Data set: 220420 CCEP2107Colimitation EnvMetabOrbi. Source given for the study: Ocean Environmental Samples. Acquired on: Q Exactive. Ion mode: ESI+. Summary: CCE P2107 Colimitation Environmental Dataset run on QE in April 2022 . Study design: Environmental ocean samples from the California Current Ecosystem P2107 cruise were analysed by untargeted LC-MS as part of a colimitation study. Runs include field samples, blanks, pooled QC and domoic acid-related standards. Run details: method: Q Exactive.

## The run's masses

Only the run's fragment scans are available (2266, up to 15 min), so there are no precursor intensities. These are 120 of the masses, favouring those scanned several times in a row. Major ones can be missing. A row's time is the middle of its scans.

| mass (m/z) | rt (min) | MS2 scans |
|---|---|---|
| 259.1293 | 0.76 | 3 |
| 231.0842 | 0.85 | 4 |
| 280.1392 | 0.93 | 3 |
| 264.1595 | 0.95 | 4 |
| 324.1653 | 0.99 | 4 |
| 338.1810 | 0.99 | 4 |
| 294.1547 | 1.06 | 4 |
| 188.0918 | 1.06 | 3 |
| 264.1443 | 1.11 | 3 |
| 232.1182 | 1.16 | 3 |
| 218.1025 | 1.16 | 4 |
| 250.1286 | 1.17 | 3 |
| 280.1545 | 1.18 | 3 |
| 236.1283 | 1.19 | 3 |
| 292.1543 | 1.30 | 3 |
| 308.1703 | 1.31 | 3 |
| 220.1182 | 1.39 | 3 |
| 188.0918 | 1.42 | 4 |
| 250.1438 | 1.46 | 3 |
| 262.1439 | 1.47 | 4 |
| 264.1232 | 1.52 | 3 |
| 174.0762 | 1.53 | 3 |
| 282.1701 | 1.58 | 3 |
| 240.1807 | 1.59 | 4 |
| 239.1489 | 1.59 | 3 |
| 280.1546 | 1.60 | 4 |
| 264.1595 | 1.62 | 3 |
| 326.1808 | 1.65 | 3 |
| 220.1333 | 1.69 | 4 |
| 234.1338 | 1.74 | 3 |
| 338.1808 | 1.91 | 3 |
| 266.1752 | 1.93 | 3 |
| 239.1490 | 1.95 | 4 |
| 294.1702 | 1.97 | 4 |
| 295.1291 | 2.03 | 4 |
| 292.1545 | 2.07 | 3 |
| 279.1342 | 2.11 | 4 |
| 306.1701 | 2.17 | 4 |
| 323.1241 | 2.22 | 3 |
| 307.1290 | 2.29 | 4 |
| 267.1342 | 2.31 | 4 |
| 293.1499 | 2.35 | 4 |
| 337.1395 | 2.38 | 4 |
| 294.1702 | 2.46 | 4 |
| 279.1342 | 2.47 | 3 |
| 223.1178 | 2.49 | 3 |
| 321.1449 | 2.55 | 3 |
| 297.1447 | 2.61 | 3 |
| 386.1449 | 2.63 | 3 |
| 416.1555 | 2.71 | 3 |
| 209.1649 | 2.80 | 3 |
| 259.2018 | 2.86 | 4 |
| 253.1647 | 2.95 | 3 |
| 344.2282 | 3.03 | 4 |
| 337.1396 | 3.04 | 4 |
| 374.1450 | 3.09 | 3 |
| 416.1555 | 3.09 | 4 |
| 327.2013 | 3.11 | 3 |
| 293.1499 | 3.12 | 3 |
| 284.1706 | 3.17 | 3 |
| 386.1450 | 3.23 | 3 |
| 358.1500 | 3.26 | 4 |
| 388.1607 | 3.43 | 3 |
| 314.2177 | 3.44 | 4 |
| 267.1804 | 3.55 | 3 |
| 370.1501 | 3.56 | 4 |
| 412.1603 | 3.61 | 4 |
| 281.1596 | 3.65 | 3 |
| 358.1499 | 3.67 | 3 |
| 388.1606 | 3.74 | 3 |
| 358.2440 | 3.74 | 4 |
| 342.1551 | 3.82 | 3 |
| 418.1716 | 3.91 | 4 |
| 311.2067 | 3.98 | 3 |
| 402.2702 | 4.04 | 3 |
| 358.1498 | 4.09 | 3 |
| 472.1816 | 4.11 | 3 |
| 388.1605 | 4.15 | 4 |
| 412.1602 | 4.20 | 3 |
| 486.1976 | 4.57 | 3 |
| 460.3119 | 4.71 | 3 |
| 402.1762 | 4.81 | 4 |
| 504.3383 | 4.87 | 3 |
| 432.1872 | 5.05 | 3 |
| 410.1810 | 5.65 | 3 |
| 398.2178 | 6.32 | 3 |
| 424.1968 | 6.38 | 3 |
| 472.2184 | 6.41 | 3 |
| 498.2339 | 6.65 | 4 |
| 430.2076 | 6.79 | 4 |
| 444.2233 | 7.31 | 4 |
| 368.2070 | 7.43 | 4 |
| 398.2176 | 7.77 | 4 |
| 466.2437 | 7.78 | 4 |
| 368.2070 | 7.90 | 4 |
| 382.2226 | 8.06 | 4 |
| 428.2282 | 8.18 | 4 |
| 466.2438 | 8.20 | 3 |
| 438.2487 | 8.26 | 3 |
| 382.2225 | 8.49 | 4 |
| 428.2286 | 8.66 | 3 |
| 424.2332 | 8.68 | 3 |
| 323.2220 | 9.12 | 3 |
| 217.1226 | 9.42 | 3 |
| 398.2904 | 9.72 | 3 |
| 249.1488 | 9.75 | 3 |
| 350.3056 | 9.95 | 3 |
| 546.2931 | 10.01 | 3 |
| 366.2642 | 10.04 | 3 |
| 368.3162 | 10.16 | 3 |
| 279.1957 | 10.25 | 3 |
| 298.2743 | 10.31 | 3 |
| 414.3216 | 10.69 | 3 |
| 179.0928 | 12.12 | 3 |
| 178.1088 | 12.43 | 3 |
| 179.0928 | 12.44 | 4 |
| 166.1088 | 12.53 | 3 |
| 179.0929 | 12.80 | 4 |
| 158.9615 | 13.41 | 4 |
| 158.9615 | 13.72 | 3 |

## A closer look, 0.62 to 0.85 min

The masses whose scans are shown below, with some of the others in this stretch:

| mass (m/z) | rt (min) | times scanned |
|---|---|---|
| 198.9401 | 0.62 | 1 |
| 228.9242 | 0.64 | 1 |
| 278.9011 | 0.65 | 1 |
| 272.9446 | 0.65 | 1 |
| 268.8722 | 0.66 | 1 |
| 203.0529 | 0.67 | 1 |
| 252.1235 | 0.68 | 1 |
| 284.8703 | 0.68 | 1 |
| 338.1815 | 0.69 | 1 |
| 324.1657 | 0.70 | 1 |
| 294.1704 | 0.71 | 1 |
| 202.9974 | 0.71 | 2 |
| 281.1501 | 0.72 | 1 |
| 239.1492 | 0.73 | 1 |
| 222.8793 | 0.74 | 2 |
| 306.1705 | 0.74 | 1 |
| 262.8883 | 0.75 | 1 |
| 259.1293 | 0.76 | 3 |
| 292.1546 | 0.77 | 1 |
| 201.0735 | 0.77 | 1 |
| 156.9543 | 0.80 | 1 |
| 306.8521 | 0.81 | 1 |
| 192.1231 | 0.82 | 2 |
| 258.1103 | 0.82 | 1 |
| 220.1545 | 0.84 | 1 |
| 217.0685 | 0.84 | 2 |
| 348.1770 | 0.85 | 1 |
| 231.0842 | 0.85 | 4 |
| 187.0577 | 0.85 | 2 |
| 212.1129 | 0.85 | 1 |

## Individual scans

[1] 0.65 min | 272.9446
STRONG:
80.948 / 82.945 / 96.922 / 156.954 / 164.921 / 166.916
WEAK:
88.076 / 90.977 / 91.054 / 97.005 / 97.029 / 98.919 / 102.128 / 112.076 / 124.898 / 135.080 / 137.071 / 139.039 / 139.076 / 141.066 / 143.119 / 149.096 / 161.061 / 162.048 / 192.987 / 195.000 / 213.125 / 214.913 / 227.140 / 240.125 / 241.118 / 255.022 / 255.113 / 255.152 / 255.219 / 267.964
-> Likely inorganic or metal-containing ion. Estimated probability 0.80.

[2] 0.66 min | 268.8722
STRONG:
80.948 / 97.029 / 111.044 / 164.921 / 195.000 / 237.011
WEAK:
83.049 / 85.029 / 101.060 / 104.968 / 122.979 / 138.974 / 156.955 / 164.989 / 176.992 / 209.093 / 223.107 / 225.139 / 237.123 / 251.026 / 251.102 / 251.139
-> Likely inorganic or metal-containing ion. A better scan would help confirm this. Estimated probability 0.78.

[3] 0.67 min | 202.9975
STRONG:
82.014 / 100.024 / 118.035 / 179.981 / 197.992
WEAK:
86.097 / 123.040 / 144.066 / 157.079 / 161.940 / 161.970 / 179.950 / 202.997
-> Likely magnesium adduct ion: MgC4H7N2O4S+. Estimated probability 0.50.

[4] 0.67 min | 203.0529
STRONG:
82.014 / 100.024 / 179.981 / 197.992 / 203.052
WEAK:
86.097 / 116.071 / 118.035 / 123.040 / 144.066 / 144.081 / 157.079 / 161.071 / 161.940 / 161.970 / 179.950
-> Ion formula probably C6H12NaO6+. A better scan would help confirm this. Much of the strong signal is not assigned to this ion.

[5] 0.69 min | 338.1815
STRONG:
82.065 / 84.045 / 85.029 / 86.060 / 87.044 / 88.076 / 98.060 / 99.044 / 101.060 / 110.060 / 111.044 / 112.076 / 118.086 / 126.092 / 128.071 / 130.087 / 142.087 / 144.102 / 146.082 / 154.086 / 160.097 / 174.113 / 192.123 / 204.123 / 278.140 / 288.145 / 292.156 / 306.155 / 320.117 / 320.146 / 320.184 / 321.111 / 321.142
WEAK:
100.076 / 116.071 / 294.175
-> Likely formula C14H27NO8 ([M+H]+, ion C14H28NO8+). Estimated probability 0.94. Likely class: Organooxygen compounds.
Peak assignments:
- m/z 82.065 C5H8N+
- m/z 84.045 C4H6NO+
- m/z 85.029 C4H5O2+
- m/z 86.060 C4H8NO+
- m/z 87.044 C4H7O2+
- m/z 88.076 C4H10NO+
- m/z 98.060 C5H8NO+
- m/z 99.044 C5H7O2+
- m/z 100.076 C5H10NO+
- m/z 101.060 C5H9O2+
- m/z 110.060 C6H8NO+
- m/z 111.044 C6H7O2+
- m/z 112.076 C6H10NO+
- m/z 116.071 C5H10NO2+
- m/z 118.086 C5H12NO2+
- m/z 126.092 C7H12NO+
- m/z 128.071 C6H10NO2+
- m/z 130.087 C6H12NO2+
- m/z 142.087 C7H12NO2+
- m/z 144.102 C7H14NO2+
- m/z 146.082 C6H12NO3+
- m/z 154.086 C8H12NO2+
- m/z 160.097 C7H14NO3+
- m/z 174.113 C8H16NO3+
- m/z 192.123 C8H18NO4+
- m/z 204.123 C9H18NO4+
- m/z 288.145 C13H22NO6+
- m/z 306.155 C13H24NO7+ loss of CH4O

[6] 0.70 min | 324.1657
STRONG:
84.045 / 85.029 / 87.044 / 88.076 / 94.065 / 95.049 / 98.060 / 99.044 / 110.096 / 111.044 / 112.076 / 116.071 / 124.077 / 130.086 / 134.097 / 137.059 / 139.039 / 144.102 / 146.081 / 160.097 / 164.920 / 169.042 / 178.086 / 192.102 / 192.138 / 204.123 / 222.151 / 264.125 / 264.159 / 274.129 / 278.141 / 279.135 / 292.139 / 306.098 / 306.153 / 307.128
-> Composition C13H26NO8+; not identified further. Estimated probability 1.00.
Peak assignments:
- m/z 84.045 C4H6NO+
- m/z 85.029 C4H5O2+
- m/z 87.044 C4H7O2+
- m/z 88.076 C4H10NO+
- m/z 94.065 C6H8N+
- m/z 95.049 C6H7O+
- m/z 98.060 C5H8NO+
- m/z 99.044 C5H7O2+
- m/z 110.096 C7H12N+
- m/z 111.044 C6H7O2+
- m/z 112.076 C6H10NO+
- m/z 116.071 C5H10NO2+
- m/z 124.077 C7H10NO+
- m/z 130.086 C6H12NO2+
- m/z 134.097 C9H12N+
- m/z 137.059 C8H9O2+
- m/z 139.039 C7H7O3+
- m/z 144.102 C7H14NO2+
- m/z 146.081 C6H12NO3+
- m/z 160.097 C7H14NO3+
- m/z 178.086 C10H12NO2+
- m/z 192.102 C11H14NO2+
- m/z 192.138 C12H18NO+
- m/z 204.123 C9H18NO4+
- m/z 274.129 C12H20NO6+
- m/z 292.139 C12H22NO7+ loss of CH4O

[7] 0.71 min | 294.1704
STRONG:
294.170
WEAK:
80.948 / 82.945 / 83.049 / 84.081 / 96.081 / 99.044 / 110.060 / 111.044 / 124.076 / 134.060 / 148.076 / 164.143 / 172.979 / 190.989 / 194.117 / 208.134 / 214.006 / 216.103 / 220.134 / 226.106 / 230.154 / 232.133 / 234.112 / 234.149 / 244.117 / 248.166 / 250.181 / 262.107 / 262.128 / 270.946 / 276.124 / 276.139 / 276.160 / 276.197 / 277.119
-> Ion formula probably C16H24NO4+.

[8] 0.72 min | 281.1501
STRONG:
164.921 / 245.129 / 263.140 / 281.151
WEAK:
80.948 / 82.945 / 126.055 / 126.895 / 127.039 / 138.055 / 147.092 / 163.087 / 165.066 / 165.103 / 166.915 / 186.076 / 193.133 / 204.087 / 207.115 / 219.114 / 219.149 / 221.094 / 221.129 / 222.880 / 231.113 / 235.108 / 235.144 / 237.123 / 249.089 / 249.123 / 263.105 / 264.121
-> Ion formula probably C14H21N2O4+. A better scan would help confirm this.

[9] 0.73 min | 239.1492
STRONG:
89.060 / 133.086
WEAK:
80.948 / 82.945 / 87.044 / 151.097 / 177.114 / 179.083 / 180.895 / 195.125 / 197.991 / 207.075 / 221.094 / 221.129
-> Likely pentaethylene glycol, OCCOCCOCCOCCOCCO (C10H22O6, [M+H]+). Estimated probability 0.73. Likely class: Organooxygen compounds. A better scan would help confirm this.
Possible structures for C10H22O6 [M+H]+ (probability):
- pentaethylene glycol, OCCOCCOCCOCCOCCO (0.73)
- none of these (0.27)
Peak assignments:
- m/z 89.060 C4H9O2+ (piece *CCOCCO)
- m/z 133.086 C6H13O3+ (piece *CCOCCOCCO)

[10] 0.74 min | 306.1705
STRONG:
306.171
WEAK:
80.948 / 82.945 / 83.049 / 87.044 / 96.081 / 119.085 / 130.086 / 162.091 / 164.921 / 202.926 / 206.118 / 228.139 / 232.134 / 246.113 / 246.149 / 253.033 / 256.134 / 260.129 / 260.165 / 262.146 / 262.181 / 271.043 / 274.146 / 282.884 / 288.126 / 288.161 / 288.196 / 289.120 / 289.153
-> Ion formula probably C17H24NO4+.

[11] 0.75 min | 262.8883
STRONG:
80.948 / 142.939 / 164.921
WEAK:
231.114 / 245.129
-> Likely inorganic or metal-containing ion. Estimated probability 0.80.

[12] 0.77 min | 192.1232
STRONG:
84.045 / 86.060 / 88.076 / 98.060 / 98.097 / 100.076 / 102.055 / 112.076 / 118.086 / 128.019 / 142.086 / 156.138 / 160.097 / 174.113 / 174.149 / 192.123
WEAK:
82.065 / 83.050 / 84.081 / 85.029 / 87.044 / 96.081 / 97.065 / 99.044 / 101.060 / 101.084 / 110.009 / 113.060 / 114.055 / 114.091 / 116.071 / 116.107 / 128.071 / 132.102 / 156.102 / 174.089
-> Composition C8H18NO4+; not identified further. Estimated probability 1.00. Likely class: Organooxygen compounds.
Peak assignments:
- m/z 83.050 C5H7O+
- m/z 84.045 C4H6NO+
- m/z 84.081 C5H10N+
- m/z 85.029 C4H5O2+
- m/z 86.060 C4H8NO+
- m/z 87.044 C4H7O2+
- m/z 88.076 C4H10NO+
- m/z 97.065 C6H9O+
- m/z 98.060 C5H8NO+
- m/z 98.097 C6H12N+ loss of C2H6O4
- m/z 99.044 C5H7O2+
- m/z 100.076 C5H10NO+ loss of C3H8O3
- m/z 102.055 C4H8NO2+ loss of C4H10O2
- m/z 112.076 C6H10NO+
- m/z 113.060 C6H9O2+
- m/z 114.055 C5H8NO2+
- m/z 114.091 C6H12NO+ loss of C2H6O3
- m/z 116.071 C5H10NO2+ loss of C3H8O2
- m/z 116.107 C6H14NO+ loss of C2H4O3
- m/z 118.086 C5H12NO2+ loss of C3H6O2
- m/z 128.071 C6H10NO2+
- m/z 132.102 C6H14NO2+ loss of C2H4O2
- m/z 142.086 C7H12NO2+
- m/z 156.102 C8H14NO2+ loss of 2 H2O
- m/z 160.097 C7H14NO3+ loss of CH4O
- m/z 174.113 C8H16NO3+ loss of H2O
- m/z 192.123 C8H18NO4+ precursor

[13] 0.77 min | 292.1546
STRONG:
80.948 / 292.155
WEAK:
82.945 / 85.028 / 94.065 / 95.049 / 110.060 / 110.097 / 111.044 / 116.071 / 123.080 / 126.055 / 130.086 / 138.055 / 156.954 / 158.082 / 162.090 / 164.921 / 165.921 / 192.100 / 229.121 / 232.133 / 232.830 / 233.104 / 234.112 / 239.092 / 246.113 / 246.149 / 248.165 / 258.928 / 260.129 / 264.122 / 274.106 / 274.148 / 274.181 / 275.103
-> Composition C16H22NO4+; not identified further. A better scan would help confirm this.

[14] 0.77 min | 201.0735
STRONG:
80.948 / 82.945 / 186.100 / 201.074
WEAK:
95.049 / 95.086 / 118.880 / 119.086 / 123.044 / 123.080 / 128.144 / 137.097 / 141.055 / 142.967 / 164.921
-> Ion formula probably C7H14NaO5+. A better scan would help confirm this. Much of the strong signal is not assigned to this ion.

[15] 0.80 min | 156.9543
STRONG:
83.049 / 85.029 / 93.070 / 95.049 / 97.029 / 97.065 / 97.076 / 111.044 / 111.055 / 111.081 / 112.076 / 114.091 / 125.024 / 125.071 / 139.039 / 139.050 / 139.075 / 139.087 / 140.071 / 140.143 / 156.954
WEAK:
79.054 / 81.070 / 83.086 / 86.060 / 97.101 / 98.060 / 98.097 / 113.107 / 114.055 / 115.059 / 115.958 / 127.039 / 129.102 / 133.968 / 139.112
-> No formula scored well. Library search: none.

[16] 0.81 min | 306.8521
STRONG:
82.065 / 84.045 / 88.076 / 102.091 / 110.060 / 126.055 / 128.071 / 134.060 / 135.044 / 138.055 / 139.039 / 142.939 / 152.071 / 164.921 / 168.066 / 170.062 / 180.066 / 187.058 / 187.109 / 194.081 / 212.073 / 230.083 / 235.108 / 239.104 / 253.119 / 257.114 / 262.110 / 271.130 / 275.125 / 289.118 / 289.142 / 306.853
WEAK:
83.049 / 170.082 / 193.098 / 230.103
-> Likely inorganic or metal-containing ion. A better scan would help confirm this. Estimated probability 0.78.

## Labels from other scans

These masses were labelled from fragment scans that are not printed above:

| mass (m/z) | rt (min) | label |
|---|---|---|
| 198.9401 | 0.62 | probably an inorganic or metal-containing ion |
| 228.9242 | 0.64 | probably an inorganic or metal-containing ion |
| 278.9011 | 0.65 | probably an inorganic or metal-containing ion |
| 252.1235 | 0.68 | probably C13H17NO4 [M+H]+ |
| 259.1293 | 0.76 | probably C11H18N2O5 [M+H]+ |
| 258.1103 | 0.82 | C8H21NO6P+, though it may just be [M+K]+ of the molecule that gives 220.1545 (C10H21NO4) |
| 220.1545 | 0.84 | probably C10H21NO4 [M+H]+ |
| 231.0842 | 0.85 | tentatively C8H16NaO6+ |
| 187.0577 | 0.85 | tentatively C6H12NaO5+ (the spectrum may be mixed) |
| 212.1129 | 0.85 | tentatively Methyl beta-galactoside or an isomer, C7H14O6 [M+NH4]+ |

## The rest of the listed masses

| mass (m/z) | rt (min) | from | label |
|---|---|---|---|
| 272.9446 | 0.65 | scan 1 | probably an inorganic or metal-containing ion |
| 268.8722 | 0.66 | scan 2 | probably an inorganic or metal-containing ion |
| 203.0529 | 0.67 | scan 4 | tentatively C6H12NaO6+ (the spectrum may be mixed) |
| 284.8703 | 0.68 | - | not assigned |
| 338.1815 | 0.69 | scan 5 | probably C14H27NO8 [M+H]+ |
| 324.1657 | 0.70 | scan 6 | C13H26NO8+ |
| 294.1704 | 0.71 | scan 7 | tentatively C16H24NO4+ |
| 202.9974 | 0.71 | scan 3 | probably a magnesium adduct ion |
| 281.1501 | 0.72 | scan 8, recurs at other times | tentatively C14H21N2O4+ (perhaps background, or a peak's tail) |
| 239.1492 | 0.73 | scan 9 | likely pentaethylene glycol, C10H22O6 [M+H]+, usually a lab contaminant |
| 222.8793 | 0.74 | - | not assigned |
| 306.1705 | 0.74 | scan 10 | tentatively C17H24NO4+ |
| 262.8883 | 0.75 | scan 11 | probably an inorganic or metal-containing ion |
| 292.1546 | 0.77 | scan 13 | probably C16H22NO4+ |
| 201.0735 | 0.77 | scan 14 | tentatively C7H14NaO5+ (the spectrum may be mixed) |
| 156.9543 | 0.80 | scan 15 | not assigned |
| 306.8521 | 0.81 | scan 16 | probably an inorganic or metal-containing ion |
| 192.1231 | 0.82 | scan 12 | C8H18NO4+ |
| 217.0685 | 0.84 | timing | probably [M+Na]+ of the molecule that gives 212.1129 (tentatively Methyl beta-galactoside or an isomer) |
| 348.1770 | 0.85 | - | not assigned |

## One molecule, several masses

- At 0.85 min, 2 masses probably come from one molecule, tentatively Methyl beta-galactoside or an isomer (C7H14O6): 212.1129 [M+NH4]+ and 217.0685 [M+Na]+.